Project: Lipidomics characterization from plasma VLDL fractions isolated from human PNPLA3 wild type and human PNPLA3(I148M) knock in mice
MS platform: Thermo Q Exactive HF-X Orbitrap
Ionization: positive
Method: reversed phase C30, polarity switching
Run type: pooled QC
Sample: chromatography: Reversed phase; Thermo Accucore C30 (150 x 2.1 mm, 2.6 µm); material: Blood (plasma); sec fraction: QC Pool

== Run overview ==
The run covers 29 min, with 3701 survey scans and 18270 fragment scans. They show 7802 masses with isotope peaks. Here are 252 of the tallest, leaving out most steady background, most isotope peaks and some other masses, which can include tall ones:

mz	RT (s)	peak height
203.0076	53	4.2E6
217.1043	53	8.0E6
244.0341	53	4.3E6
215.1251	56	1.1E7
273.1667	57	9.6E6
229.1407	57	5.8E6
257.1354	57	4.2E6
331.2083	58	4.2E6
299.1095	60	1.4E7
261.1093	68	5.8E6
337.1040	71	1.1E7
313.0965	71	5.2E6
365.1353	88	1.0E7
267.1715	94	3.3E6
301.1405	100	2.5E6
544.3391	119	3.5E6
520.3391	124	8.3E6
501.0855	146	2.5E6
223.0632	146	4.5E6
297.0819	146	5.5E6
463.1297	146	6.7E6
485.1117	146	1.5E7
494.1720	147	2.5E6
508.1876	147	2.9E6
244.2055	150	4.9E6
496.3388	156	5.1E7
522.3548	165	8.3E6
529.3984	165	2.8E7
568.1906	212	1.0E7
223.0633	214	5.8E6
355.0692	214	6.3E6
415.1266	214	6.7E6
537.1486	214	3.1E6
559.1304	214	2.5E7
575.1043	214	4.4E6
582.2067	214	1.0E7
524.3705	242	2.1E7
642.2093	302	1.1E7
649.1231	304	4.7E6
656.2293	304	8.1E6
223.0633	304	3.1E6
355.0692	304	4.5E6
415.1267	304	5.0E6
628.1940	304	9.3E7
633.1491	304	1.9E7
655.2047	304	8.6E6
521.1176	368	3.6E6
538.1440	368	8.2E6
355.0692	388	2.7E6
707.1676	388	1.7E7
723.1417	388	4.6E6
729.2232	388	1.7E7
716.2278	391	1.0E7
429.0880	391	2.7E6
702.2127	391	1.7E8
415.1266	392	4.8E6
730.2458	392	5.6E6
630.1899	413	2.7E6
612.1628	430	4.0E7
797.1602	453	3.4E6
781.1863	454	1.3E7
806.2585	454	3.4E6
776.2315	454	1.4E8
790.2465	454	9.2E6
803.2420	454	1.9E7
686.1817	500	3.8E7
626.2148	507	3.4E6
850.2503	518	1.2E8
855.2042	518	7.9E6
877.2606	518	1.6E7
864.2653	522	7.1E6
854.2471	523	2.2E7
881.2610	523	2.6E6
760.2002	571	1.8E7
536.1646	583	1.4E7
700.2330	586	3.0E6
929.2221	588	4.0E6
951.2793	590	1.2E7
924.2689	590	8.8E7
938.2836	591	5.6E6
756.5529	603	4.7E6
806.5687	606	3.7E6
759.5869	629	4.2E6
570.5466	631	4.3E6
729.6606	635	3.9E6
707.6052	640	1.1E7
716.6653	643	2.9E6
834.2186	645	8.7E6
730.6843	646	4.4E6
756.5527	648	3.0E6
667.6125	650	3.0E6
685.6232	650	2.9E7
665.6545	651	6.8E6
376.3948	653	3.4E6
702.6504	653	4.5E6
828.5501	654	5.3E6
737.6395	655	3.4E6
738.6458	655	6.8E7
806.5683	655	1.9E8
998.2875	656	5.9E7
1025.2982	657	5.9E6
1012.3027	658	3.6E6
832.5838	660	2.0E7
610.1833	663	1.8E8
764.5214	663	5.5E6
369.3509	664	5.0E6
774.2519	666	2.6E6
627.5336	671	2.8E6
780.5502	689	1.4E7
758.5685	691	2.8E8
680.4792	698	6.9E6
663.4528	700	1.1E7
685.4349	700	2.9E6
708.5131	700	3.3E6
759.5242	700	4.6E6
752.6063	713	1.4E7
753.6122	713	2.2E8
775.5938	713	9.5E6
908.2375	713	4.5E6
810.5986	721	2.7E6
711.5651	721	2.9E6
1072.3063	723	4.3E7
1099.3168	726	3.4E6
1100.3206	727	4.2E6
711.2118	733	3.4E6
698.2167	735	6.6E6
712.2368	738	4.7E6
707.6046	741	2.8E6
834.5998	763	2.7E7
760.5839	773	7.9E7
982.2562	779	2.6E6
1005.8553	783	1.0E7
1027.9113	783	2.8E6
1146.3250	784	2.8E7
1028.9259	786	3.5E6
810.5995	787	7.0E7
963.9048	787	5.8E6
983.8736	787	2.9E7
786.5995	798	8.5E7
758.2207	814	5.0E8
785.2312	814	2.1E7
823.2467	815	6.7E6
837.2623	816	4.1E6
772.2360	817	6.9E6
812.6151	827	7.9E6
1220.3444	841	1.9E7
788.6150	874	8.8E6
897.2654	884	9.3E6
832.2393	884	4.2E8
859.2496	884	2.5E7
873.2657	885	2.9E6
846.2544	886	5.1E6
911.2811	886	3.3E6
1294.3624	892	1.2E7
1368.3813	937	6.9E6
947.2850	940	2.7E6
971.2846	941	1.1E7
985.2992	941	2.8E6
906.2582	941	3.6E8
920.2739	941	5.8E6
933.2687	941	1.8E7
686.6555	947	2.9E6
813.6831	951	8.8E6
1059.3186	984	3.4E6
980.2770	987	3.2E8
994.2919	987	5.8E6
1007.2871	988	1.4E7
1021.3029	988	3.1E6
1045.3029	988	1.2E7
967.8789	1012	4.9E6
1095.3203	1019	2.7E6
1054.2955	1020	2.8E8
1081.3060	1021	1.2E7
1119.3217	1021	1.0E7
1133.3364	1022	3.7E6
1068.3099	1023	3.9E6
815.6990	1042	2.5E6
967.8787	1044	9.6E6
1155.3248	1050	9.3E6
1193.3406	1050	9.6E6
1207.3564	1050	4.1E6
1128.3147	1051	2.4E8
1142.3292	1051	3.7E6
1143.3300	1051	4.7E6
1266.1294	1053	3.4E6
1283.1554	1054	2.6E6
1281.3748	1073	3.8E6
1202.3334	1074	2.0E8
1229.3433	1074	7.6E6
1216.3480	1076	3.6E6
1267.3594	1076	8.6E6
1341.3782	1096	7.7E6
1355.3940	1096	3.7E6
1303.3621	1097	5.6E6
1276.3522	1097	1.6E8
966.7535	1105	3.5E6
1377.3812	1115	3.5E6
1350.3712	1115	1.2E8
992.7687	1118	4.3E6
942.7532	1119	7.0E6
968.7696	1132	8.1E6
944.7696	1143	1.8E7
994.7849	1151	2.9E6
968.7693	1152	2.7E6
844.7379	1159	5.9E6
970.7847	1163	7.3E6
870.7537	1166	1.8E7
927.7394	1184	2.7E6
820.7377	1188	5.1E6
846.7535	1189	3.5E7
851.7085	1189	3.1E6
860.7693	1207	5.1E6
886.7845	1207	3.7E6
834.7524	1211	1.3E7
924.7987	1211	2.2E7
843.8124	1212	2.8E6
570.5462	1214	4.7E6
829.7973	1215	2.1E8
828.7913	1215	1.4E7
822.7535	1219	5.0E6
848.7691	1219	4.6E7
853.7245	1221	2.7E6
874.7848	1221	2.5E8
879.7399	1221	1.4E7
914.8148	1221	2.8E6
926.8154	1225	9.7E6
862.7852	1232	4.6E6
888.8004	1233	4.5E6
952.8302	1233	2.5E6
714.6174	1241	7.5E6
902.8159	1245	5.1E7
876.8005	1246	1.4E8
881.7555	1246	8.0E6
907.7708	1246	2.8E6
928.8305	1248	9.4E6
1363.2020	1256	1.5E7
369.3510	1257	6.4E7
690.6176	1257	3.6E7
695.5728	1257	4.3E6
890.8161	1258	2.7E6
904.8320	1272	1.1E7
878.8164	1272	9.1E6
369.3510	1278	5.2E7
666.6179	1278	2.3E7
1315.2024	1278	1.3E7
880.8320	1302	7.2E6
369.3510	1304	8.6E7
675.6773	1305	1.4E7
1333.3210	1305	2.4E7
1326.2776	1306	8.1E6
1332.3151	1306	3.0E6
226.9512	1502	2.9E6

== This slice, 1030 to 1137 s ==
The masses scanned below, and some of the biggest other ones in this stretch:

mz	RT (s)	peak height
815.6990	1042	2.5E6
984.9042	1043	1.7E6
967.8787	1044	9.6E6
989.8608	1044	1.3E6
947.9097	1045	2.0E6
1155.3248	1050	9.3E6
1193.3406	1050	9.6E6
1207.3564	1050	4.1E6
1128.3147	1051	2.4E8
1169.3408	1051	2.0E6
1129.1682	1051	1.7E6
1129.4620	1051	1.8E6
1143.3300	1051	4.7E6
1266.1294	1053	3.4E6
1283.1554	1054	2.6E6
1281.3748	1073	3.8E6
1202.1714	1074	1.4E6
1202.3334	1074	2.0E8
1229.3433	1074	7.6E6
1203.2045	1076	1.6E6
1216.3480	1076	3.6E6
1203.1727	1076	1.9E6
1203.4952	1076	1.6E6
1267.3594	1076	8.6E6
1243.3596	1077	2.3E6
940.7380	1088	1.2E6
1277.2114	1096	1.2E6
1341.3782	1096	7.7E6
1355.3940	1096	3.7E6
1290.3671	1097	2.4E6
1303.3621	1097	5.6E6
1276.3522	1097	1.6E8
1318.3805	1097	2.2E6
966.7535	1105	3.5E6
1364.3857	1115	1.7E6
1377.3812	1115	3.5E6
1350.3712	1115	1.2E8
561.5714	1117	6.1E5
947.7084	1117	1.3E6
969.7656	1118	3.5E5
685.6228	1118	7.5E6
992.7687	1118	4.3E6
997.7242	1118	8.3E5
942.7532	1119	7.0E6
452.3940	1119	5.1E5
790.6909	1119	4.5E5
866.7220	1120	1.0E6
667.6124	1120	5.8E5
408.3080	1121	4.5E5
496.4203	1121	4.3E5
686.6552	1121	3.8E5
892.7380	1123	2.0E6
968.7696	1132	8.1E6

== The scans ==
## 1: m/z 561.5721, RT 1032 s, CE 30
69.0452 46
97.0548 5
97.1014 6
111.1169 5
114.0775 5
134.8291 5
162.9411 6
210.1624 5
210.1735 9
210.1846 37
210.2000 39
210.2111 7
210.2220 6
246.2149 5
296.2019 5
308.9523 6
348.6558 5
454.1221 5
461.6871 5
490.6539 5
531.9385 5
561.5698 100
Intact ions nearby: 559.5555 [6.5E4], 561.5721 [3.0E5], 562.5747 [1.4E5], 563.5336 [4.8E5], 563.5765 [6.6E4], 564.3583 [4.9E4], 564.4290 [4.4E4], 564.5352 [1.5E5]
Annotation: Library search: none. Formula: undetermined. By mass alone: 111.1169 C8H15+, 97.1014 C7H13+, 69.0452 C3H5N2+.

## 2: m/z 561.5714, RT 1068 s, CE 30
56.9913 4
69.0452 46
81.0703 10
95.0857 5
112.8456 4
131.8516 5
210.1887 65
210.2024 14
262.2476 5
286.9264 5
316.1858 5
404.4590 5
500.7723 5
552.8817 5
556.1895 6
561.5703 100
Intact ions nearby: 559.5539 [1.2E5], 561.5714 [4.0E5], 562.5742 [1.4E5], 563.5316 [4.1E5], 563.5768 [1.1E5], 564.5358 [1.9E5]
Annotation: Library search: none. Formula: undetermined. By mass alone: 95.0857 C7H11+, 81.0703 C6H9+, 69.0452 C3H5N2+.

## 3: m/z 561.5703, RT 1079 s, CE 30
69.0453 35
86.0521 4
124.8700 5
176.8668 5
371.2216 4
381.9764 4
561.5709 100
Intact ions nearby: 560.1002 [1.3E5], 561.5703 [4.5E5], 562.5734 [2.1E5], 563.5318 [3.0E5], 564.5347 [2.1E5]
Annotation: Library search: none. Candidate ion formulas, none certain: C37H73N2O+ 0.24. By mass alone: 69.0453 C3H5N2+.

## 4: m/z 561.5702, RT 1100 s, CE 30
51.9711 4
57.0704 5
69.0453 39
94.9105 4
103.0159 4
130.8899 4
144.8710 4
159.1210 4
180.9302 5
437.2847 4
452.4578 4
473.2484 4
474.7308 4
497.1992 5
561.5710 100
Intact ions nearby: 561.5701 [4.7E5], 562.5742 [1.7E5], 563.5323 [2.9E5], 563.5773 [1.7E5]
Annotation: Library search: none. Candidate ion formulas, none certain: C37H73N2O+ 0.15. By mass alone: 69.0453 C3H5N2+, 57.0704 C4H9+.

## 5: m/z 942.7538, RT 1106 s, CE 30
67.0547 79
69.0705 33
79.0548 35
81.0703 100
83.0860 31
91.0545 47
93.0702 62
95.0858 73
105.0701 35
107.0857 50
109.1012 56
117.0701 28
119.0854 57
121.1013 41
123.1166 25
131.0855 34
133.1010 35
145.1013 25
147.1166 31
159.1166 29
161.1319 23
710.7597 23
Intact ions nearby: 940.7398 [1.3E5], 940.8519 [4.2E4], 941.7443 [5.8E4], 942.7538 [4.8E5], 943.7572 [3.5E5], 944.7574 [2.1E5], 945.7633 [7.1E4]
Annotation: C61H100NO6+; most likely C61H96O6 as [M+NH4]+. No structure assigned. Likely class: Glycerolipids.
Annotated peaks:
  67.0547: C5H7+
  69.0705: C5H9+
  79.0548: C6H7+
  81.0703: C6H9+
  83.0860: C6H11+
  91.0545: C7H7+
  93.0702: C7H9+
  95.0858: C7H11+
  105.0701: C8H9+
  107.0857: C8H11+
  109.1012: C8H13+
  117.0701: C9H9+
  119.0854: C9H11+
  121.1013: C9H13+
  123.1166: C9H15+
  131.0855: C10H11+
  133.1010: C10H13+
  145.1013: C11H13+
  147.1166: C11H15+
  159.1166: C12H15+
  161.1319: C12H17+

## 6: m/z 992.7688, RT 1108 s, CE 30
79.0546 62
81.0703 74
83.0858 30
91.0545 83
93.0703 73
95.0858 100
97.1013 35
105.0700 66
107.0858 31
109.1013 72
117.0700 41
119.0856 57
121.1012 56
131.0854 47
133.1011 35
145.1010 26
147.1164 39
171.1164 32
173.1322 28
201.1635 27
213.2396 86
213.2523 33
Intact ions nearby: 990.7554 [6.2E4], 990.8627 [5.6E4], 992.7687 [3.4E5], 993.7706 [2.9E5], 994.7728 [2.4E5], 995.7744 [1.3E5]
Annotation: C65H102NO6+; most likely C65H98O6 as [M+NH4]+. No structure assigned. Likely class: Glycerolipids.
Annotated peaks:
  79.0546: C6H7+
  81.0703: C6H9+
  83.0858: C6H11+
  91.0545: C7H7+
  93.0703: C7H9+
  95.0858: C7H11+
  97.1013: C7H13+
  105.0700: C8H9+
  107.0858: C8H11+
  109.1013: C8H13+
  117.0700: C9H9+
  119.0856: C9H11+
  121.1012: C9H13+
  131.0854: C10H11+
  133.1011: C10H13+
  145.1010: C11H13+
  147.1164: C11H15+
  171.1164: C13H15+
  173.1322: C13H17+
  201.1635: C15H21+

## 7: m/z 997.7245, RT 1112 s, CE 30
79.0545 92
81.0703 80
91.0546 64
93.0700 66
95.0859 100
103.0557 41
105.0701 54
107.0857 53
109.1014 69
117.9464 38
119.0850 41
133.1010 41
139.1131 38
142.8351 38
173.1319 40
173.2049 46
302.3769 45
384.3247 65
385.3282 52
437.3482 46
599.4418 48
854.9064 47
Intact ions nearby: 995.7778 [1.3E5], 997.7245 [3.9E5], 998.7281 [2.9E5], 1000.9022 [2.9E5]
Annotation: Elutes with scan 6, and the two masses fit one molecule, C65H98O6, as [M+NH4]+ there and [M+Na]+ here. That would make the ion C65H98NaO6+.
Annotated peaks:
  79.0545: C6H7+
  81.0703: C6H9+
  91.0546: C7H7+
  93.0700: C7H9+
  95.0859: C7H11+
  105.0701: C8H9+
  107.0857: C8H11+
  109.1014: C8H13+
  119.0850: C9H11+
  133.1010: C10H13+
  173.1319: C13H17+

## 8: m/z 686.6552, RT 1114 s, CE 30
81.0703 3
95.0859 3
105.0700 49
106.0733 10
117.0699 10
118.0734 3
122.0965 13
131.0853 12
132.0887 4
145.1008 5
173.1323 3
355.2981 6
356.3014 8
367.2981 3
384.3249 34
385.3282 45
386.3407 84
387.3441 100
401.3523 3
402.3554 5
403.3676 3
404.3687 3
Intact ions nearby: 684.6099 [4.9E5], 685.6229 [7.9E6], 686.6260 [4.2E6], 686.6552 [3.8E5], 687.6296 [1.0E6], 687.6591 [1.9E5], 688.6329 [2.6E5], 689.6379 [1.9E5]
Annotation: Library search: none. Formula: undetermined. By mass alone: 131.0853 C10H11+, 122.0965 C8H12N+, 117.0699 C9H9+, 105.0700 C8H9+. The spectrum may be mixed.

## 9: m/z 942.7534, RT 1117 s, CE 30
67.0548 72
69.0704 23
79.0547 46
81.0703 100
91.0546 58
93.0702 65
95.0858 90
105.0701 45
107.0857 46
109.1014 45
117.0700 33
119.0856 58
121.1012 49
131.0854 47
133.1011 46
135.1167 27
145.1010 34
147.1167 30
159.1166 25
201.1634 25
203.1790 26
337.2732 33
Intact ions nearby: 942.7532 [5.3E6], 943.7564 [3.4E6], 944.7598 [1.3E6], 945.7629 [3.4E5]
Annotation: C61H100NO6+; most likely C61H96O6 as [M+NH4]+. No structure assigned. Likely class: Glycerolipids.
Annotated peaks:
  67.0548: C5H7+
  69.0704: C5H9+
  79.0547: C6H7+
  81.0703: C6H9+
  91.0546: C7H7+
  93.0702: C7H9+
  95.0858: C7H11+
  105.0701: C8H9+
  107.0857: C8H11+
  109.1014: C8H13+
  117.0700: C9H9+
  119.0856: C9H11+
  121.1012: C9H13+
  131.0854: C10H11+
  133.1011: C10H13+
  135.1167: C10H15+
  145.1010: C11H13+
  147.1167: C11H15+
  159.1166: C12H15+
  201.1634: C15H21+
  203.1790: C15H23+
  337.2732: C21H37O3+

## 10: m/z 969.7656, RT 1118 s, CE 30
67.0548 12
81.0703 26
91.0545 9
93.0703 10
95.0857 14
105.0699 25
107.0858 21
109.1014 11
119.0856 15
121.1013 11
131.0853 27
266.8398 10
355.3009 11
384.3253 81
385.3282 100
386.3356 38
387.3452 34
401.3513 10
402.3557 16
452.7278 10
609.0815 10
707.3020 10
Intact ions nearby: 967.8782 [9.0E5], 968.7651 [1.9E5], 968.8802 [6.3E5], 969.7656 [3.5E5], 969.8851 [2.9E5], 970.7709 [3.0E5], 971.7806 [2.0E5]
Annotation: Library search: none. Formula: undetermined. By mass alone: 131.0853 C10H11+, 121.1013 C9H13+, 119.0856 C9H11+, 109.1014 C8H13+, 107.0858 C8H11+, 105.0699 C8H9+, 95.0857 C7H11+, 93.0703 C7H9+, 91.0545 C7H7+, 81.0703 C6H9+, 67.0548 C5H7+.

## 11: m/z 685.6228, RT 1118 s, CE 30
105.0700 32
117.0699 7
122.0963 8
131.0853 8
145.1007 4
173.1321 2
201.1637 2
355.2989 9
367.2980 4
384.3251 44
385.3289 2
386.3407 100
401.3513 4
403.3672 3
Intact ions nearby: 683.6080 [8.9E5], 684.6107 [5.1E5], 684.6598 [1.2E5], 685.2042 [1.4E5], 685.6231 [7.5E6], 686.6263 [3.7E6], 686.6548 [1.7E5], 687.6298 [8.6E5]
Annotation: Best ion formula, uncertain: C44H81N2O3+.

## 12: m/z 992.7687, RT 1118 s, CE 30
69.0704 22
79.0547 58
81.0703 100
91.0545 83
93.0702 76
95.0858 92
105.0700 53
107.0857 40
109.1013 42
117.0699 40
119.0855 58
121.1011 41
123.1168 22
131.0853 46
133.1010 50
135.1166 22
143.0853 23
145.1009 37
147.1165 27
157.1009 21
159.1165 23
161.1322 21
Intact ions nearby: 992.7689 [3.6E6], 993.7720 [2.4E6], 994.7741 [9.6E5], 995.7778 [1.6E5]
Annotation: C65H102NO6+; most likely C65H98O6 as [M+NH4]+. No structure assigned. Likely class: Glycerolipids.
Annotated peaks:
  69.0704: C5H9+
  79.0547: C6H7+
  81.0703: C6H9+
  91.0545: C7H7+
  93.0702: C7H9+
  95.0858: C7H11+
  105.0700: C8H9+
  107.0857: C8H11+
  109.1013: C8H13+
  117.0699: C9H9+
  119.0855: C9H11+
  121.1011: C9H13+
  123.1168: C9H15+
  131.0853: C10H11+
  133.1010: C10H13+
  135.1166: C10H15+
  143.0853: C11H11+
  145.1009: C11H13+
  147.1165: C11H15+
  157.1009: C12H13+
  159.1165: C12H15+
  161.1322: C12H17+

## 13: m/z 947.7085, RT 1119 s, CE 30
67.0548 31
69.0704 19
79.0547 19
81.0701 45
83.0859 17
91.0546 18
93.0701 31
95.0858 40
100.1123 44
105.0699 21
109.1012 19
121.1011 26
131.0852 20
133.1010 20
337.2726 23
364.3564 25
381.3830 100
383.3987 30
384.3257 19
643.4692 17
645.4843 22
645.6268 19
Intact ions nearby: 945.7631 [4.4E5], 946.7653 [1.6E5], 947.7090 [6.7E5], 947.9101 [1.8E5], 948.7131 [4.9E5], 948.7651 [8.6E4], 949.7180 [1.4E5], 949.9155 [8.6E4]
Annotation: This mass peaks at the same time as that of scan 5, and the two masses fit one molecule, C61H96O6, as [M+NH4]+ there and [M+Na]+ here. That would make the ion C61H96NaO6+.
Annotated peaks:
  67.0548: C5H7+
  69.0704: C5H9+
  79.0547: C6H7+
  81.0701: C6H9+
  83.0859: C6H11+
  91.0546: C7H7+
  93.0701: C7H9+
  95.0858: C7H11+
  105.0699: C8H9+
  109.1012: C8H13+
  121.1011: C9H13+
  131.0852: C10H11+
  133.1010: C10H13+
  337.2726: C19H38NaO3+
  643.4692: C41H64NaO4+
  645.4843: C41H66NaO4+

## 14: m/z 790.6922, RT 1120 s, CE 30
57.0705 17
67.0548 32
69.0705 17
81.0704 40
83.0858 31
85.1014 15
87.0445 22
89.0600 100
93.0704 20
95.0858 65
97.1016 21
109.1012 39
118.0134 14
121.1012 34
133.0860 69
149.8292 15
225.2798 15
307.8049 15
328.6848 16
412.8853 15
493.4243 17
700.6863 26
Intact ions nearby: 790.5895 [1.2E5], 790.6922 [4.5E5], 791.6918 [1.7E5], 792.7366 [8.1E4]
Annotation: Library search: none. Formula: undetermined. By mass alone: 133.0860 C6H13O3+, 121.1012 C9H13+, 109.1012 C8H13+, 97.1016 C7H13+, 95.0858 C7H11+, 93.0704 C7H9+, 89.0600 C4H9O2+, 87.0445 C4H7O2+, 85.1014 C6H13+, 83.0858 C6H11+, 81.0704 C6H9+, 69.0705 C5H9+, 67.0548 C5H7+.

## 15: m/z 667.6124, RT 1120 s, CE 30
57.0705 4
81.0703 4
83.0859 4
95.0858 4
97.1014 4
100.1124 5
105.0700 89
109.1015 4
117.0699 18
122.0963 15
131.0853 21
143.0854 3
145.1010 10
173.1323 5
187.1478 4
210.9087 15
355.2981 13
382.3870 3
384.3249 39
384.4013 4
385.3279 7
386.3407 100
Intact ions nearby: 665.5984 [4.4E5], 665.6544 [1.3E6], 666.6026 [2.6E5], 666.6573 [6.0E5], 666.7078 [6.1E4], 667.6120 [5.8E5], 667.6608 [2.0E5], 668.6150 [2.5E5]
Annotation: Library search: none. Formula: undetermined. By mass alone: 145.1010 C11H13+, 131.0853 C10H11+, 122.0963 C8H12N+, 117.0699 C9H9+, 105.0700 C8H9+, 100.1124 C6H14N+.

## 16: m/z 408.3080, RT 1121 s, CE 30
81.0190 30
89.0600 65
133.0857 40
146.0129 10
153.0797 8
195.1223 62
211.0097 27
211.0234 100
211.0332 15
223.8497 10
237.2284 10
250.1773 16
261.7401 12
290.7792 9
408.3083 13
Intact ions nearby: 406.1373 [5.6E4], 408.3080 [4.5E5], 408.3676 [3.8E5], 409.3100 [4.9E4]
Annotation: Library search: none. Formula: undetermined. By mass alone: 133.0857 C6H13O3+, 89.0600 C4H9O2+.

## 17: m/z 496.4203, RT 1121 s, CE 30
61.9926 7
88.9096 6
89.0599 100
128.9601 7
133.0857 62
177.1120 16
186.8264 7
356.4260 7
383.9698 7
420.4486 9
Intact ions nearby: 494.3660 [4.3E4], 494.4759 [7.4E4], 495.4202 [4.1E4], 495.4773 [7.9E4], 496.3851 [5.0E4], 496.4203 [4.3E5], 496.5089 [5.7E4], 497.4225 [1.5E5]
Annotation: [M+NH4]+ of C26H54O7; a weak lead is 3,6,9,12,15,18-Hexaoxadotriacontan-1-ol, CCCCCCCCCCCCCCOCCOCCOCCOCCOCCOCCO or something close to it. Likely class: Organooxygen compounds.
Chance of each structure for C26H54O7 [M+NH4]+:
  3,6,9,12,15,18-Hexaoxadotriacontan-1-ol, CCCCCCCCCCCCCCOCCOCCOCCOCCOCCOCCO 0.28
  none of these 0.72

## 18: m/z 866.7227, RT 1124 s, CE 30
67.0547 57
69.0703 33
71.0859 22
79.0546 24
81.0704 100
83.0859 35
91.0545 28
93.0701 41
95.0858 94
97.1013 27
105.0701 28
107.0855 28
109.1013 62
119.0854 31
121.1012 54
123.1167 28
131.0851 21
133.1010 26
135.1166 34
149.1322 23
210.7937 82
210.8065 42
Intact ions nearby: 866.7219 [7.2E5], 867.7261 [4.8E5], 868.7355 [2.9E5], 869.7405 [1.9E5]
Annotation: Best ion formula, uncertain: C55H96NO6+.
Annotated peaks:
  67.0547: C5H7+
  69.0703: C5H9+
  71.0859: C5H11+
  79.0546: C6H7+
  81.0704: C6H9+
  83.0859: C6H11+
  91.0545: C7H7+
  93.0701: C7H9+
  95.0858: C7H11+
  97.1013: C7H13+
  105.0701: C8H9+
  107.0855: C8H11+
  109.1013: C8H13+
  119.0854: C9H11+
  121.1012: C9H13+
  123.1167: C9H15+
  131.0851: C10H11+
  133.1010: C10H13+
  135.1166: C10H15+
  149.1322: C11H17+

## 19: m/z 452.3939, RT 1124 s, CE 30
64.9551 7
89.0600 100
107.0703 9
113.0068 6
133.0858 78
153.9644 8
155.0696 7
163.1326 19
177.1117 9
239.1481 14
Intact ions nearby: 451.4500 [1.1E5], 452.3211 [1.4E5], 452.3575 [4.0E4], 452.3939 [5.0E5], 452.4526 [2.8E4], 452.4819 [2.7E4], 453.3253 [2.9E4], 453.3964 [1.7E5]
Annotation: [M+NH4]+ of C24H50O6; a weak lead is CCCCCCCCCCCCCCOCCOCCOCCOCCOCCO or something close to it. Likely class: Organooxygen compounds.
Annotated peaks:
  107.0703: C4H11O3+
  155.0696: C8H11O3+
  163.1326: C8H19O3+
Chance of each structure for C24H50O6 [M+NH4]+:
  CCCCCCCCCCCCCCOCCOCCOCCOCCOCCO 0.42
  none of these 0.58

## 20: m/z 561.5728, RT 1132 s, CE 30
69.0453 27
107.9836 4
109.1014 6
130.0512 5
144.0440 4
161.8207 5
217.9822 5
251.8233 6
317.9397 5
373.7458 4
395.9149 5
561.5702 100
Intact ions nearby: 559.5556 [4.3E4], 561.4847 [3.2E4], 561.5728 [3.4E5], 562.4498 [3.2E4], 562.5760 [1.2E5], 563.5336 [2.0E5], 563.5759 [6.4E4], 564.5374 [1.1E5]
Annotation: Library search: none. Candidate ion formulas, none certain: C37H73N2O+ 0.08. By mass alone: 109.1014 C8H13+, 69.0453 C3H5N2+.

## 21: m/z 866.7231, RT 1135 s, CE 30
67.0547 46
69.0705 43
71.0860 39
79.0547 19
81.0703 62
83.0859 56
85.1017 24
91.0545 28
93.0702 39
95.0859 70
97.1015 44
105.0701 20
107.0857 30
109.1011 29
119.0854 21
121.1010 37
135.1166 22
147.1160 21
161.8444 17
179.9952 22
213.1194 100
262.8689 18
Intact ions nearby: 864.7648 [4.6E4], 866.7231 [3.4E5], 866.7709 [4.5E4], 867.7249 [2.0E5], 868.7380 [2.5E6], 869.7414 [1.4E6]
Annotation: Best ion formula, uncertain: C55H96NO6+. Likely class: Glycerolipids.
Annotated peaks:
  67.0547: C5H7+
  69.0705: C5H9+
  71.0860: C5H11+
  79.0547: C6H7+
  81.0703: C6H9+
  83.0859: C6H11+
  85.1017: C6H13+
  91.0545: C7H7+
  93.0702: C7H9+
  95.0859: C7H11+
  97.1015: C7H13+
  105.0701: C8H9+
  107.0857: C8H11+
  109.1011: C8H13+
  119.0854: C9H11+
  121.1010: C9H13+
  135.1166: C10H15+
  147.1160: C11H15+

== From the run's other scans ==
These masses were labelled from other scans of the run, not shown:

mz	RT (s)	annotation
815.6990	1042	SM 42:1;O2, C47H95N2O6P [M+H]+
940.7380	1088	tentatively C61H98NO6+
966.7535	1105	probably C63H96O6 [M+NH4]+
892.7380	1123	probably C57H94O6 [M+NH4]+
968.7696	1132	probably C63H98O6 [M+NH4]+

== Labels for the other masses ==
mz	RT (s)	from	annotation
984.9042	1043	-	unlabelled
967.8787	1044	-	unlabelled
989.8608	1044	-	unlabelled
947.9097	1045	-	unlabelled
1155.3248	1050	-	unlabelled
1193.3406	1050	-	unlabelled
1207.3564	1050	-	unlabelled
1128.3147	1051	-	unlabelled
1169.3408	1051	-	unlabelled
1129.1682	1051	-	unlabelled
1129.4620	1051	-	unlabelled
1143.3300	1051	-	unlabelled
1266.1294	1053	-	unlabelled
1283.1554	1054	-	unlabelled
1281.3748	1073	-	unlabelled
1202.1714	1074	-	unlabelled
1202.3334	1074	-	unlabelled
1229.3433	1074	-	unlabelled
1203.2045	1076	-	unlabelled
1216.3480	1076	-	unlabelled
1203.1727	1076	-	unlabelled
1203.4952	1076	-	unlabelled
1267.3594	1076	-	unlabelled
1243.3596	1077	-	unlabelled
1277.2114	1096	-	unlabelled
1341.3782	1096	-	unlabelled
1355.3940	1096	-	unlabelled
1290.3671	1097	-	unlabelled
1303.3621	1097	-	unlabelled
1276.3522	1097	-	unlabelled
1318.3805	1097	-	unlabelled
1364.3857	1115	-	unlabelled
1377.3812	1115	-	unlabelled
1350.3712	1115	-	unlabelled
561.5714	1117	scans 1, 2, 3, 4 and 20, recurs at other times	unlabelled (perhaps background, or a peak's tail)
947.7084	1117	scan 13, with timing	probably [M+Na]+ of the molecule that gives 942.7532 (C61H96O6)
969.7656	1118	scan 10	unlabelled
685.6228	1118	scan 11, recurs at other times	tentatively C44H81N2O3+ (perhaps background, or a peak's tail)
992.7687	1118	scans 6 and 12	probably C65H98O6 [M+NH4]+
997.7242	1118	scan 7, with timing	probably [M+Na]+ of the molecule that gives 992.7687 (C65H98O6)
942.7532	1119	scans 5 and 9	probably C61H96O6 [M+NH4]+
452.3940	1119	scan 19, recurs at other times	tentatively CCCCCCCCCCCCCCOCCOCCOCCOCCOCCO or an isomer, C24H50O6 [M+NH4]+, usually a lab contaminant (perhaps background, or a peak's tail)
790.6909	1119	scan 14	unlabelled
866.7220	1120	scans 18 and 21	tentatively C55H96NO6+
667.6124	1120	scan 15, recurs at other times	unlabelled (perhaps background, or a peak's tail)
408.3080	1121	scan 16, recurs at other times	unlabelled (perhaps background, or a peak's tail)
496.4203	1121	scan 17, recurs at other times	tentatively 3,6,9,12,15,18-Hexaoxadotriacontan-1-ol or an isomer, C26H54O7 [M+NH4]+, usually a lab contaminant (perhaps background, or a peak's tail)
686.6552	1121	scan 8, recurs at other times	unlabelled (perhaps background, or a peak's tail)

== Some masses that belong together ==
- At 1118 s, 2 masses probably come from one molecule, C65H98O6: 992.7687 [M+NH4]+ and 997.7242 [M+Na]+.
- At 1119 s, 2 masses probably come from one molecule, C61H96O6: 942.7532 [M+NH4]+ and 947.7084 [M+Na]+.